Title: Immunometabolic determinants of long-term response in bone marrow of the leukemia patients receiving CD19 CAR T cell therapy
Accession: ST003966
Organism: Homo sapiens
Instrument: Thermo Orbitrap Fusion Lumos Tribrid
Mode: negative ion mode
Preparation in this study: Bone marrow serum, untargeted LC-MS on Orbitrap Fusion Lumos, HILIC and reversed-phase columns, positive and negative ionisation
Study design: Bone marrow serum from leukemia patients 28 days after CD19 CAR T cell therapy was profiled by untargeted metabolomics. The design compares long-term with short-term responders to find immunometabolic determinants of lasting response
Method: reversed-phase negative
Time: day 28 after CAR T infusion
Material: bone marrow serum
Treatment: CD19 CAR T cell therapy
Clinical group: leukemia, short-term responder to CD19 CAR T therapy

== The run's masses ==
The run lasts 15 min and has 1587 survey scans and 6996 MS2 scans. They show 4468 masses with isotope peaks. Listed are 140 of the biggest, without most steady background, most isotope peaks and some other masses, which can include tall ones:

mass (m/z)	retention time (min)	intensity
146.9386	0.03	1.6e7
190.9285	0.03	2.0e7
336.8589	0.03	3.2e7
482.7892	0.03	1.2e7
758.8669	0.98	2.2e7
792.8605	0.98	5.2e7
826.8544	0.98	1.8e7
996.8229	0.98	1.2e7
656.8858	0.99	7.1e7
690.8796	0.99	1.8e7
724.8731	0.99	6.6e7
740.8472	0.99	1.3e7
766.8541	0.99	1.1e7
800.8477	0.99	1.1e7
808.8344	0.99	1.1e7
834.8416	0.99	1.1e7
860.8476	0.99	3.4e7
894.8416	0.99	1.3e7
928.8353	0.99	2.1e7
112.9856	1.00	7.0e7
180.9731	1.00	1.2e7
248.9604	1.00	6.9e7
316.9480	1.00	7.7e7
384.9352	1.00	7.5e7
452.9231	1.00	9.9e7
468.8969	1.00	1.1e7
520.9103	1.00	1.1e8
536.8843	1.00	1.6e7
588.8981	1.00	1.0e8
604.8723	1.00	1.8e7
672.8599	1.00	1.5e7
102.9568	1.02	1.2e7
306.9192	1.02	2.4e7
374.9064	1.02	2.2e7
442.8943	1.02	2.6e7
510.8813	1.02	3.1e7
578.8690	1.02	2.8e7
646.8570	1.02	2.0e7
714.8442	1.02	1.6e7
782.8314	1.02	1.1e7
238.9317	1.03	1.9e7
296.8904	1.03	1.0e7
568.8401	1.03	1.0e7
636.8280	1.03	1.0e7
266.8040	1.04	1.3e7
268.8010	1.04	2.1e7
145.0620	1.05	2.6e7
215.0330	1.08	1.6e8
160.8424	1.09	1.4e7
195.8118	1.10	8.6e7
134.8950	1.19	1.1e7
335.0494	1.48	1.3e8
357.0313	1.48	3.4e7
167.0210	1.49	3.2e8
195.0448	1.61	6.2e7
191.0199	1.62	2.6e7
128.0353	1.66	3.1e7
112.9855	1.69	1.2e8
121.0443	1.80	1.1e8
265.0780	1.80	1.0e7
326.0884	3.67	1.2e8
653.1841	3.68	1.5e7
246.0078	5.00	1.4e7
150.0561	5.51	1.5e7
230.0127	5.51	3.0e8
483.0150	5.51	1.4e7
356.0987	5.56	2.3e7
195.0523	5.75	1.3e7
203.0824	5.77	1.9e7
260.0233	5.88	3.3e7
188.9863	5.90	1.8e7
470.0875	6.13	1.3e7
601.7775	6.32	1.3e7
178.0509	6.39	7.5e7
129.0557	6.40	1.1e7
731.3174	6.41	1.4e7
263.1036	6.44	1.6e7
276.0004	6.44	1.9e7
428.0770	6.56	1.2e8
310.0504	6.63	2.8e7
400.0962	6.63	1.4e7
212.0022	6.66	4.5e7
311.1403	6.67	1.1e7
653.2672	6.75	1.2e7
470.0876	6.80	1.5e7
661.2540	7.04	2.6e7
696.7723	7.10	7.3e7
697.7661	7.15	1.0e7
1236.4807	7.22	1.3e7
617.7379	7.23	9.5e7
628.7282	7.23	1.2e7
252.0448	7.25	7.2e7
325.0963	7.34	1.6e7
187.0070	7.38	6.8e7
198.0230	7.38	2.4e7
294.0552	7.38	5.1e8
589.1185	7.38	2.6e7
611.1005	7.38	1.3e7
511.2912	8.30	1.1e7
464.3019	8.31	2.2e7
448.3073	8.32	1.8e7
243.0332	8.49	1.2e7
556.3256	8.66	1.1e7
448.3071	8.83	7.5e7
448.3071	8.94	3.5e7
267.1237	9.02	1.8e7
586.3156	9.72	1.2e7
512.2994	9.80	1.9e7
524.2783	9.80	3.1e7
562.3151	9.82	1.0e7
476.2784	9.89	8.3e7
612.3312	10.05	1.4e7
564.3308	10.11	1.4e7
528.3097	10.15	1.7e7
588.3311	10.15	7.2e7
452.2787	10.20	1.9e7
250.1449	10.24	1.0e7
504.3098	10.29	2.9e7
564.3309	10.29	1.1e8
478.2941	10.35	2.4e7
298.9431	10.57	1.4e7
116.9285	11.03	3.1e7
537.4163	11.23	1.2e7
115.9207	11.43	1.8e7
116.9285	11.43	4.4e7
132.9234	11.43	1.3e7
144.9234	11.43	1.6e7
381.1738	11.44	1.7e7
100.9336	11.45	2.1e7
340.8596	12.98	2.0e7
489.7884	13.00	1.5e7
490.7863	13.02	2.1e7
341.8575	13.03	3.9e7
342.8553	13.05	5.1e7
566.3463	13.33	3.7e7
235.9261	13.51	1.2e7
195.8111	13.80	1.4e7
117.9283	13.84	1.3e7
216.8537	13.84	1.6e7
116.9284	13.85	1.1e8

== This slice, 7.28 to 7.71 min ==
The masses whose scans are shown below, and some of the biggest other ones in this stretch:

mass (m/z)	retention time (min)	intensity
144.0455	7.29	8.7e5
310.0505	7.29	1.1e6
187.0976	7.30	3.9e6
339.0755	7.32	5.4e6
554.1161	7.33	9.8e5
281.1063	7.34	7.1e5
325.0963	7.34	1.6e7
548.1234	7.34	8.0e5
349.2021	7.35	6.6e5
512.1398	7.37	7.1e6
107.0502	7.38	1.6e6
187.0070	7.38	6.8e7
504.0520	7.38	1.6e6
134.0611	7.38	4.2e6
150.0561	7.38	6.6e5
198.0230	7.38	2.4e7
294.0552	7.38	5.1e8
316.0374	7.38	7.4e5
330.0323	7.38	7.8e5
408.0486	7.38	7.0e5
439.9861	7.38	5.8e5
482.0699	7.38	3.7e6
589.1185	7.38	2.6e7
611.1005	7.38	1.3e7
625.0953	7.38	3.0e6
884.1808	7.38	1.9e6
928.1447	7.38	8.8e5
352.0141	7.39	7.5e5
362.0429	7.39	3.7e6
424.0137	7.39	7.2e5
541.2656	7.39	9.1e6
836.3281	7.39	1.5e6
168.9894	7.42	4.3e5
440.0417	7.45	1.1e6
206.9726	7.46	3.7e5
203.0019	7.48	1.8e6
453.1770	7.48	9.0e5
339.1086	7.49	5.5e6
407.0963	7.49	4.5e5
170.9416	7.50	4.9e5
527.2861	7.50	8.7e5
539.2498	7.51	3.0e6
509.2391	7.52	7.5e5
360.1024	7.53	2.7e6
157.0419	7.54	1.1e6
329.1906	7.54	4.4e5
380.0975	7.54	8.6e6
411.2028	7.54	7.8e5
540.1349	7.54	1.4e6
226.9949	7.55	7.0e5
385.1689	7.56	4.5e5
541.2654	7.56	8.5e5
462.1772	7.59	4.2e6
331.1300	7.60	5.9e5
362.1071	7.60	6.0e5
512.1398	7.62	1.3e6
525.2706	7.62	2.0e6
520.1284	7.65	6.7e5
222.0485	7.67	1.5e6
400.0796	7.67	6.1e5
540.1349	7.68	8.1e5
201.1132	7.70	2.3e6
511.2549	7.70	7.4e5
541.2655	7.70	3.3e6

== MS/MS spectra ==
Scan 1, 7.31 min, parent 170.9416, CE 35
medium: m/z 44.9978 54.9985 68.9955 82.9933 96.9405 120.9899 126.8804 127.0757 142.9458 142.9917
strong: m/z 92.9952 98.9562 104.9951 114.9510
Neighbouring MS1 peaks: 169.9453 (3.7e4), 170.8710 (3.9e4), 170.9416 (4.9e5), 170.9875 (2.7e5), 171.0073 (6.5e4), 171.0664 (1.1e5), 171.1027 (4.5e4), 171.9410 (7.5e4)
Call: No formula scored well. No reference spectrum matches. The spectrum may be mixed.

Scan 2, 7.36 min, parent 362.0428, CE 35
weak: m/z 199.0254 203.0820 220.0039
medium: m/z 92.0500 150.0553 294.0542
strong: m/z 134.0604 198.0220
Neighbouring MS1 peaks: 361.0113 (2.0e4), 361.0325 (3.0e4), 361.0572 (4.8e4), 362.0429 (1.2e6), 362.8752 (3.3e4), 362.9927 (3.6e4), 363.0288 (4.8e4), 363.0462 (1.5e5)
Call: The ion is C13H13N3NaO6S-. Another ion of the same compound would help confirm this. Estimated probability 0.98.
Peak formulas, by exact mass:
92.0500: C6H6N-
134.0604: C8H8NO-
150.0553: C8H8NO2-
198.0220: C8H8NO3S-
294.0542: C12H12N3O4S- (CHNaO2 lost)

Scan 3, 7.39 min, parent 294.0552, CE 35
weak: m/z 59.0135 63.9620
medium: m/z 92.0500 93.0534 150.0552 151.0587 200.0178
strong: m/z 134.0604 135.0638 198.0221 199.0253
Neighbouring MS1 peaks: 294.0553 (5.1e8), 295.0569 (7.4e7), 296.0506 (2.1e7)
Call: The ion is C12H12N3O4S-.

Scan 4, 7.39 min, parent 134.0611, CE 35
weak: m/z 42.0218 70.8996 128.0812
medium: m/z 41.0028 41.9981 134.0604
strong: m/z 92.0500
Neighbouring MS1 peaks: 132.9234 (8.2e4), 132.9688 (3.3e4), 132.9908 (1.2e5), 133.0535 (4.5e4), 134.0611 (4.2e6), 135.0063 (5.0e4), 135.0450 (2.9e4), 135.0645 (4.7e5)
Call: Comes out with scan 2, which has this ion among its fragments, so it may be a piece formed before the scan. From this scan alone: The ion is C8H8NO-. Possibly formed in the source. Estimated probability 1.00.
Peak formulas, by exact mass:
41.0028: C2HO- (C6H7N lost)
41.9981: CNO- (C7H8 lost)
92.0500: C6H6N- (C2H2O lost)
134.0604: precursor

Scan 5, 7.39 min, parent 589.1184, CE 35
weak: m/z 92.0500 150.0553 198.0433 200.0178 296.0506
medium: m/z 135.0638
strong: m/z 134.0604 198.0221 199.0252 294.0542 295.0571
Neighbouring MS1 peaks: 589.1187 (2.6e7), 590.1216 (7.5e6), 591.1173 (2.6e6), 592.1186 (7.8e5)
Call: Elutes with scan 3, and the two masses fit one molecule, C12H13N3O4S, as [M-H]- there and [2M-H]- here. That would make the ion C24H25N6O8S2-.
Peak formulas, by exact mass:
134.0604: C8H8NO-
198.0221: C8H8NO3S-

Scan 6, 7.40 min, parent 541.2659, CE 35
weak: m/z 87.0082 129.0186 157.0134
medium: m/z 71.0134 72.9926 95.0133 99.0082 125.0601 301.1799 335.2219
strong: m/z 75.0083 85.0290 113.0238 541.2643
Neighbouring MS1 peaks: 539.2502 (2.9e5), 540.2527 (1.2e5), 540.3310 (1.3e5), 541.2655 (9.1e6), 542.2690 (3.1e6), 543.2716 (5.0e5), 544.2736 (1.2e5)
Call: The ion is C27H41O11-. Estimated probability 0.95.
Peak formulas, by exact mass:
71.0134: C3H3O2-
72.9926: C2HO3-
75.0083: C2H3O3-
85.0290: C4H5O2-
87.0082: C3H3O3-
95.0133: C5H3O2-
99.0082: C4H3O3-
113.0238: C5H5O3-
125.0601: C7H9O2-
129.0186: C5H5O4-
157.0134: C6H5O5-
301.1799: C19H25O3-
541.2643: precursor

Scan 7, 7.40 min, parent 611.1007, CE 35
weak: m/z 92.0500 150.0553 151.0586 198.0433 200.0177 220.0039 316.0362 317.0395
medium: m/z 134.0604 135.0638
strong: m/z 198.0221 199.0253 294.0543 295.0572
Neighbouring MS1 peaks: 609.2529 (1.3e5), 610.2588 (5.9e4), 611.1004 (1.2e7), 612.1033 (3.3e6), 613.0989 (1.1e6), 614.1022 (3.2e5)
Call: Appears at about the same time as scan 3, and the two masses fit one molecule, C12H13N3O4S, as [M-H]- there and [2M+Na-2H]- here. So this ion is probably C24H24N6NaO8S2-.
Peak formulas, by exact mass:
134.0604: C8H8NO-
198.0221: C8H8NO3S-

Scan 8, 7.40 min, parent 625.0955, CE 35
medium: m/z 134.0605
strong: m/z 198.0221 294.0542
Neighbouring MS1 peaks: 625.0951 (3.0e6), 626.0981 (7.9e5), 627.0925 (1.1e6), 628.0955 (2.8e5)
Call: The ion is C24H26ClN6O8S2-. Another ion of the same compound would help confirm this. Estimated probability 0.96.
Peak formulas, by exact mass:
134.0605: C8H8NO-
198.0221: C8H8NO3S-

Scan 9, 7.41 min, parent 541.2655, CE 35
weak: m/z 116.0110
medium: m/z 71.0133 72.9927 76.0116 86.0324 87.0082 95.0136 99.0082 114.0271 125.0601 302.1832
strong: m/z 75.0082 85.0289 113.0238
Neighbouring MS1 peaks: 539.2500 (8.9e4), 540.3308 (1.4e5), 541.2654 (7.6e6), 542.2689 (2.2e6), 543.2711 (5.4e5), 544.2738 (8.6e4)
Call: The ion is C27H41O11-. Estimated probability 0.95. Class: Steroids and steroid derivatives.
Peak formulas, by exact mass:
71.0133: C3H3O2-
72.9927: C2HO3-
75.0082: C2H3O3-
85.0289: C4H5O2-
87.0082: C3H3O3-
95.0136: C5H3O2-
99.0082: C4H3O3-
113.0238: C5H5O3-
125.0601: C7H9O2-

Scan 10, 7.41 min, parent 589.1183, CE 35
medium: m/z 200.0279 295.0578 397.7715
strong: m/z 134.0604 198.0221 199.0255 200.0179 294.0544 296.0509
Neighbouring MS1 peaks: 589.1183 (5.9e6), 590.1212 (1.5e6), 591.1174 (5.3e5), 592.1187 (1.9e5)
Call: Appears at about the same time as scan 3, and together they fit one molecule, C12H13N3O4S, as [M-H]- there and [2M-H]- here. That would make the ion C24H25N6O8S2-.
Peak formulas, by exact mass:
134.0604: C8H8NO-
198.0221: C8H8NO3S-

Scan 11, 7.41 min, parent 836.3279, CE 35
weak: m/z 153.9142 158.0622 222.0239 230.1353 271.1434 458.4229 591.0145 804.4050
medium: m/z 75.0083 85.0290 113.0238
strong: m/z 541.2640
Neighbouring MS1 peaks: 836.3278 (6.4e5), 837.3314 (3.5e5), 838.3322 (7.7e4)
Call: No formula scored well. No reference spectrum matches.

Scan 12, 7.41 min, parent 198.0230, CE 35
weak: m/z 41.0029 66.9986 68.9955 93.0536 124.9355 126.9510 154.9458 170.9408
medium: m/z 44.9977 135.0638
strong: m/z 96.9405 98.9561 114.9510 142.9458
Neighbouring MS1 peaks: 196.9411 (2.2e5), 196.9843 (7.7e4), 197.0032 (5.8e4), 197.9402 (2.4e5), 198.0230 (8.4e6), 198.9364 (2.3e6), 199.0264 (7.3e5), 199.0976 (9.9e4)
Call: Likely inorganic or metal-containing ion. Estimated probability 0.80.

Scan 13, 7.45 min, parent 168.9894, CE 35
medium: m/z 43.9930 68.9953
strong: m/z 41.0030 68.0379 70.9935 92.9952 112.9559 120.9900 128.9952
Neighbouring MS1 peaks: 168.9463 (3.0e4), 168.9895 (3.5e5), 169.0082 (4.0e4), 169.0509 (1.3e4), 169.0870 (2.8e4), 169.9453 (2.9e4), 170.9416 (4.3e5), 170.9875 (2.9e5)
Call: Ion formula probably C3F7-. Some main peaks are unassigned, so the spectrum may be mixed.

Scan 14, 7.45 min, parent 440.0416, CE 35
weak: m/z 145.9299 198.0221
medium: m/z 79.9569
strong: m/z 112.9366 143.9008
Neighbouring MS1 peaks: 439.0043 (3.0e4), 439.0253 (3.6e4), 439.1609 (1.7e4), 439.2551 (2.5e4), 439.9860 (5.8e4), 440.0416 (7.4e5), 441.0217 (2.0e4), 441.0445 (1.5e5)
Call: Likely inorganic or metal-containing ion. Estimated probability 0.65.

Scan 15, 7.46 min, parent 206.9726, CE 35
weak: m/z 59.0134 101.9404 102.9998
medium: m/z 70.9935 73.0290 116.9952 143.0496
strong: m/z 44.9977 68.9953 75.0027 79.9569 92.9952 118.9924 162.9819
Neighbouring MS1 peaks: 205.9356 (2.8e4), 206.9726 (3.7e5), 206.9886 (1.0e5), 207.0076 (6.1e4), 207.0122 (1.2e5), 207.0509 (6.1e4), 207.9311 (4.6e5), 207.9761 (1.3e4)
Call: Precursor loses CO2 to 162.9819. No formula scored well. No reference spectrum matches. The spectrum may be mixed.

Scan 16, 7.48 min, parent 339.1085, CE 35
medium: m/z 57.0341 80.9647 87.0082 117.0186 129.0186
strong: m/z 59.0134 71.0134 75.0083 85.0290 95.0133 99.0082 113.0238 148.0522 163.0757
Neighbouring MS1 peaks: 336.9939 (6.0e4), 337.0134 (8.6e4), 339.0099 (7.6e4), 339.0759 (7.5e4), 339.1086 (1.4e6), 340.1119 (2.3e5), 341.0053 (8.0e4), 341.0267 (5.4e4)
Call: The ion is C16H19O8-. Estimated probability 1.00. Class: Organooxygen compounds.
Peak formulas, by exact mass:
57.0341: C3H5O-
59.0134: C2H3O2-
71.0134: C3H3O2-
75.0083: C2H3O3-
85.0290: C4H5O2-
87.0082: C3H3O3-
95.0133: C5H3O2-
99.0082: C4H3O3-
113.0238: C5H5O3-
117.0186: C4H5O4-
129.0186: C5H5O4-
148.0522: C9H8O2-•
163.0757: C10H11O2-

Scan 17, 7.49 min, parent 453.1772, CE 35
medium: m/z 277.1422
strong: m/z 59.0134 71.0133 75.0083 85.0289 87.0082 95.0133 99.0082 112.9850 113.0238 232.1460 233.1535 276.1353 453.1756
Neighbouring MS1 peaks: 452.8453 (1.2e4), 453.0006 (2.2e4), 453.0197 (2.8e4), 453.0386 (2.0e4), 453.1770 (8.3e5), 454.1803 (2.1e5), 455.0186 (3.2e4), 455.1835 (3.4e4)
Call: Putatively alpha-CEHC glucuronide (C22H30O10, [M-H]-): Cc1c(C)c2c(c(C)c1OC1OC(C(=O)O)C(O)C(O)C1O)CCC(C)(CCC(=O)O)O2 No standard was run, so an isomer is possible.
Peak formulas, by exact mass:
59.0134: C2H3O2-
71.0133: C3H3O2-
75.0083: C2H3O3-
85.0289: C4H5O2-
87.0082: C3H3O3-
95.0133: C5H3O2-
99.0082: C4H3O3-
113.0238: C5H5O3-
232.1460: C15H20O2-•
233.1535: C15H21O2-
276.1353: C16H20O4-•
277.1422: C16H21O4-
453.1756: precursor

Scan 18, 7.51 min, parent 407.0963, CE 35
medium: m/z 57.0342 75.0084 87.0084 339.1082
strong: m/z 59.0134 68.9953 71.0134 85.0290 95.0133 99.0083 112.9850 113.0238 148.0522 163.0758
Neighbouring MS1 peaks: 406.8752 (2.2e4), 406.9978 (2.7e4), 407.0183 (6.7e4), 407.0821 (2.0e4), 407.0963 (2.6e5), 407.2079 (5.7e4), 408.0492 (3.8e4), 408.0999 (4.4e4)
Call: C17H20NaO10-; most likely C16H20O8 as [M-H+HCOONa]-. No structure assigned. Another ion of the same compound would help confirm this. Estimated probability 0.86.
Peak formulas, by exact mass:
57.0342: C3H5O-
59.0134: C2H3O2-
68.9953: CH2NaO2-
71.0134: C3H3O2-
75.0084: C2H3O3-
85.0290: C4H5O2-
87.0084: C3H3O3-
95.0133: C5H3O2-
99.0083: C4H3O3-
112.9850: C2H2NaO4-
113.0238: C5H5O3-
148.0522: C9H8O2-•
163.0758: C10H11O2-

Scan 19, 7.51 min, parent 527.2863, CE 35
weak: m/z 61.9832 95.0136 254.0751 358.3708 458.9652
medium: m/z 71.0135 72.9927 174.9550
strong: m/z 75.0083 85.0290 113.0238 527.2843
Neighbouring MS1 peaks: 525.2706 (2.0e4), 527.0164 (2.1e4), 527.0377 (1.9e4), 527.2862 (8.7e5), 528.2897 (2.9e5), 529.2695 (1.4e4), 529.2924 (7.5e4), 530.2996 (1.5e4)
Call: Ion formula probably C27H43O10-. Estimated probability 0.64.
Peak formulas, by exact mass:
71.0135: C3H3O2-
72.9927: C2HO3-
75.0083: C2H3O3-
85.0290: C4H5O2-
95.0136: C5H3O2-
113.0238: C5H5O3-
527.2843: precursor

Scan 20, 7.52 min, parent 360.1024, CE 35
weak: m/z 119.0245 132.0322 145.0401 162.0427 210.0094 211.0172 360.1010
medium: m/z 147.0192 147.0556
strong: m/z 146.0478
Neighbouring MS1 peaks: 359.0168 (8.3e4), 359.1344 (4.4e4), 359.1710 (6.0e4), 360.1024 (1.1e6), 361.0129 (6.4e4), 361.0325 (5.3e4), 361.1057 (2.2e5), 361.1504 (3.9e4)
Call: [M-H]- of C17H19N3O4S: Omeprazole sulfone, COc1ccc2nc(S(=O)(=O)Cc3ncc(C)c(OC)c3C)[nH]c2c1. Estimated probability 0.98.
Chance of each structure for C17H19N3O4S [M-H]-:
Omeprazole sulfone, COc1ccc2nc(S(=O)(=O)Cc3ncc(C)c(OC)c3C)[nH]c2c1, p=0.98
not listed, p=0.02
Peak formulas, by exact mass:
146.0478: C8H6N2O-•
147.0556: C8H7N2O- from *c1nc2ccc(OC)cc2[nH]1
360.1010: precursor

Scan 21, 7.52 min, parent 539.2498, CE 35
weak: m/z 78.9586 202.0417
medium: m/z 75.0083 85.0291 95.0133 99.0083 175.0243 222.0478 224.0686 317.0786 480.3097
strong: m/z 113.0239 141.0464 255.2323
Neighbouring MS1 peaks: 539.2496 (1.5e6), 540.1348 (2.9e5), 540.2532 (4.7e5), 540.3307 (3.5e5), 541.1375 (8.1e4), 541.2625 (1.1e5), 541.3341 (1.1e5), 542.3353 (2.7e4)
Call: Tentatively CC12CCC(OC3OC(C(=O)O)C(O)C(O)C3O)CC1CCC1C2C(=O)CC2(C)C1CCC2(O)C(=O)CO or a related isomer (C27H40O11, [M-H]-). Estimated probability 0.52.
Peak formulas, by exact mass:
75.0083: C2H3O3-
85.0291: C4H5O2-
95.0133: C5H3O2-
99.0083: C4H3O3-
113.0239: C5H5O3-
175.0243: C6H7O6-
255.2323: C16H31O2-

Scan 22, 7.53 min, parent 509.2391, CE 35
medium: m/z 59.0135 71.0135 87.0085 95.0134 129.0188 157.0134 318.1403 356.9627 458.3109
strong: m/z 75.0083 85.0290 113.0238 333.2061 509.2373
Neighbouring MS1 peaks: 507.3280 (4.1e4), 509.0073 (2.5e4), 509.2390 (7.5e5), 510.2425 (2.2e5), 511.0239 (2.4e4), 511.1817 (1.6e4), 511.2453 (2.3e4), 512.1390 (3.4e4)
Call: C26H37O10-; most likely C26H38O10 as [M-H]-. No structure assigned. Estimated probability 0.95.
Peak formulas, by exact mass:
59.0135: C2H3O2-
71.0135: C3H3O2-
75.0083: C2H3O3-
85.0290: C4H5O2-
87.0085: C3H3O3-
95.0134: C5H3O2-
113.0238: C5H5O3-
129.0188: C5H5O4-
157.0134: C6H5O5-
333.2061: C20H29O4-
509.2373: precursor

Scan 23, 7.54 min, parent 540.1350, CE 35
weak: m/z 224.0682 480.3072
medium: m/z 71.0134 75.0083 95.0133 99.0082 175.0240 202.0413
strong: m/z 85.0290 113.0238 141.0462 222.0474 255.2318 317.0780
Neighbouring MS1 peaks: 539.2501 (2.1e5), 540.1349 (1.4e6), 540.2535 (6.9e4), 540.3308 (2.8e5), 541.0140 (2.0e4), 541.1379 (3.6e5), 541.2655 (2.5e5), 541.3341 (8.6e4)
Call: Ion formula probably C22H21F3N5O8-. Estimated probability 0.74.
Peak formulas, by exact mass:
71.0134: C3H3O2-
75.0083: C2H3O3-
85.0290: C4H5O2-
95.0133: C5H3O2-
99.0082: C4H3O3-
113.0238: C5H5O3-
141.0462: C6H6FN2O-
175.0240: C6H7O6-

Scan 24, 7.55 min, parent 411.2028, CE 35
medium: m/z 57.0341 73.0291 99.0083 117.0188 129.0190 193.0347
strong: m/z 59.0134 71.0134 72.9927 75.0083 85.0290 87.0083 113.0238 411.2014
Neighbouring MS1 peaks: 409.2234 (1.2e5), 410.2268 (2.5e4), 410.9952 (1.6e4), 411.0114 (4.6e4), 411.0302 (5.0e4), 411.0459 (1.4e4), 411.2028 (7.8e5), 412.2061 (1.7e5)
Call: C21H31O8-; most likely C21H32O8 as [M-H]-. No structure assigned. Estimated probability 0.95.
Peak formulas, by exact mass:
57.0341: C3H5O-
59.0134: C2H3O2-
71.0134: C3H3O2-
72.9927: C2HO3-
73.0291: C3H5O2-
75.0083: C2H3O3-
85.0290: C4H5O2-
87.0083: C3H3O3-
99.0083: C4H3O3-
113.0238: C5H5O3-
117.0188: C4H5O4-
129.0190: C5H5O4-
193.0347: C6H9O7-
411.2014: precursor

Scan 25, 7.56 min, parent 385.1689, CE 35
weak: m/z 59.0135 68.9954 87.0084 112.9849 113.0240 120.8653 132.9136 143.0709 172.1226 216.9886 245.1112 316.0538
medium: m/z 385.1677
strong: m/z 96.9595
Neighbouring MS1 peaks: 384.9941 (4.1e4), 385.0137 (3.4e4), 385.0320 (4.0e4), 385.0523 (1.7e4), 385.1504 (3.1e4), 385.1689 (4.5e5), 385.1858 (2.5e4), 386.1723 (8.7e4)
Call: C19H29O6S-; most likely C19H30O6S as [M-H]-. No structure assigned. Estimated probability 0.71.
Chance of each structure for C19H30O6S [M-H]-:
CC12CCC(OS(=O)(=O)O)CC1=CCC1C2CCC2(C)C(O)C(O)CC12, p=0.13
11-beta-Hydroxyandrosterone-3-sulfate, CC12CC(O)C3C(CCC4CC(OS(=O)(=O)O)CCC43C)C1CCC2=O, p=0.10
not listed, p=0.77
Peak formulas, by exact mass:
96.9595: HO4S-
385.1677: precursor

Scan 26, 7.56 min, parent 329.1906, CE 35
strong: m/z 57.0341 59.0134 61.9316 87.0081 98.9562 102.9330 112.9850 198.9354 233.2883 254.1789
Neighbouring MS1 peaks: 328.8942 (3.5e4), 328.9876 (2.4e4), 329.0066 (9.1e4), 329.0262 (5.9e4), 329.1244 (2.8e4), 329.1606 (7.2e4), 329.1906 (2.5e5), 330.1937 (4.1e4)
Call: No formula scored well. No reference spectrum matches. The spectrum may be mixed.

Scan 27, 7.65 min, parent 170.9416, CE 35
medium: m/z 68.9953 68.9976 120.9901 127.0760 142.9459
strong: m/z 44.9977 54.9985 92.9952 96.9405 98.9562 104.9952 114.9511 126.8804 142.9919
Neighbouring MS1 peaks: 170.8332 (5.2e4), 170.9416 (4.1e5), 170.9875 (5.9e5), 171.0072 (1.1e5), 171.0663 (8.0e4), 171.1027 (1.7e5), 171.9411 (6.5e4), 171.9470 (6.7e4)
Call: No formula scored well. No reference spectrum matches. The spectrum may be mixed.

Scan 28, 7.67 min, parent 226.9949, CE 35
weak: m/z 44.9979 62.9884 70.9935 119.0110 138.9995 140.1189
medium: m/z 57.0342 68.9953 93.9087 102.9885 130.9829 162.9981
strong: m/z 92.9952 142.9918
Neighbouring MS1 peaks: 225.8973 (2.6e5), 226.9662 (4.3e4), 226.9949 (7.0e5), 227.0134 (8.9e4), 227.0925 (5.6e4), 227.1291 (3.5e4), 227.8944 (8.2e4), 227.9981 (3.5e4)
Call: The ion is C5H2F7O2-. Estimated probability 0.99.
Peak formulas, by exact mass:
44.9979: CHO2-
68.9953: CF3-
92.9952: C3F3-
142.9918: C4F5- (CH2F2O2 lost)
162.9981: C4HF6- (CHFO2 lost)

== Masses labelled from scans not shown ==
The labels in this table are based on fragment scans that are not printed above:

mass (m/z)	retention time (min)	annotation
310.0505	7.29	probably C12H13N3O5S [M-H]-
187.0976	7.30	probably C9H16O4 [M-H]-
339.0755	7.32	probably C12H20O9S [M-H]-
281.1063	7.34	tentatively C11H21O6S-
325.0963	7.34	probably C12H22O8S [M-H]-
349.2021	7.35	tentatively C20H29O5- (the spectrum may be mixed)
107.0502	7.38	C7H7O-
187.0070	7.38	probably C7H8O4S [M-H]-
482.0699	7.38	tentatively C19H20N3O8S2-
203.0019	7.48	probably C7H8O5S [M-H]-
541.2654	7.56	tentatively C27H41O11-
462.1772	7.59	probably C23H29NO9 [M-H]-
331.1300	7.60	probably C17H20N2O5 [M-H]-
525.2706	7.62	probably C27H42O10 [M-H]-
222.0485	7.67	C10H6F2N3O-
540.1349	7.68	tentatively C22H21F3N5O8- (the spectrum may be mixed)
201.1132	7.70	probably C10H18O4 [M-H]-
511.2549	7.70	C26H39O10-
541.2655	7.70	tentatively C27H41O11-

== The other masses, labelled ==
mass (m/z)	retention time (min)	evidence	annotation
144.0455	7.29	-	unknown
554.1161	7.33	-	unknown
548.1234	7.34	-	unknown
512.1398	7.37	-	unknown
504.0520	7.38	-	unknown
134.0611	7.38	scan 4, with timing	C8H8NO-, probably an in-source fragment of the molecule that gives 294.0552 (C12H13N3O4S)
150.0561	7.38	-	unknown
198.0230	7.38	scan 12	probably an inorganic or metal-containing ion
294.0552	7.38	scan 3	probably C12H12N3O4S-, which with 330.0323, 316.0374, 362.0429, 408.0486, 589.1185, 611.1005 and 134.0611 fits [M-H]- of C12H13N3O4S
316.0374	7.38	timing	probably [M+Na-2H]- of the molecule that gives 294.0552 (C12H13N3O4S)
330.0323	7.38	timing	probably [M+Cl]- of the molecule that gives 294.0552 (C12H13N3O4S)
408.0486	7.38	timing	probably [M+CF3COO]- of the molecule that gives 294.0552 (C12H13N3O4S)
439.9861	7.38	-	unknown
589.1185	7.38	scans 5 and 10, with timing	probably [2M-H]- of the molecule that gives 294.0552 (C12H13N3O4S)
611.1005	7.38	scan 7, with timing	probably [2M+Na-2H]- of the molecule that gives 294.0552 (C12H13N3O4S)
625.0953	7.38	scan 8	probably C24H26ClN6O8S2-
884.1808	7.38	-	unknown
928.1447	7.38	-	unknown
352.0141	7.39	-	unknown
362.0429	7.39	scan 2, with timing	probably [M-H+HCOONa]- of the molecule that gives 294.0552 (C12H13N3O4S)
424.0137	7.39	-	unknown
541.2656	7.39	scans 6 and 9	C27H41O11-
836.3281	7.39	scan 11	unknown
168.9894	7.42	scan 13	tentatively C3F7- (the spectrum may be mixed)
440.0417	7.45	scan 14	probably an inorganic or metal-containing ion
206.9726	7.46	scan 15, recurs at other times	unknown (perhaps background, or a peak's tail)
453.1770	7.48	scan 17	putatively alpha-CEHC glucuronide or an isomer, C22H30O10 [M-H]-
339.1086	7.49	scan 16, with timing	probably [M-H]- of the molecule that gives 407.0963 (C16H20O8)
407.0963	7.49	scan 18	probably C16H20O8 [M-H+HCOONa]-
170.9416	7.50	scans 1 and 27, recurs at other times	unknown (perhaps background, or a peak's tail)
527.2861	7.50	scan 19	tentatively C27H43O10-
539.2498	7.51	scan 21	tentatively CC12CCC(OC3OC(C(=O)O)C(O)C(O)C3O)CC1CCC1C2C(=O)CC2(C)C1CCC2(O)C(=O)CO or an isomer, C27H40O11 [M-H]-
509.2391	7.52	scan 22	probably C26H38O10 [M-H]-
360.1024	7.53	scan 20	Omeprazole sulfone, C17H19N3O4S [M-H]-
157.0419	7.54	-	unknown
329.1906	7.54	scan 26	unknown
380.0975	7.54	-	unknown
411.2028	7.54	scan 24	probably C21H32O8 [M-H]-
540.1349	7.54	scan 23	tentatively C22H21F3N5O8-
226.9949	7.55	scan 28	C5H2F7O2-
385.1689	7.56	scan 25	probably C19H30O6S [M-H]-
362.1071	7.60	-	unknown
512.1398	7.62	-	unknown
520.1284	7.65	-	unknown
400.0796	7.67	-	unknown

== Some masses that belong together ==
- At 7.38 min, 8 masses probably come from one molecule, C12H13N3O4S: 294.0552 [M-H]-, 330.0323 [M+Cl]-, 316.0374 [M+Na-2H]-, 362.0429 [M-H+HCOONa]-, 408.0486 [M+CF3COO]-, 589.1185 [2M-H]-, 611.1005 [2M+Na-2H]- and 134.0611 fragment.
- At 7.49 min, 2 masses probably come from one molecule, C16H20O8: 407.0963 [M-H+HCOONa]- and 339.1086 [M-H]-.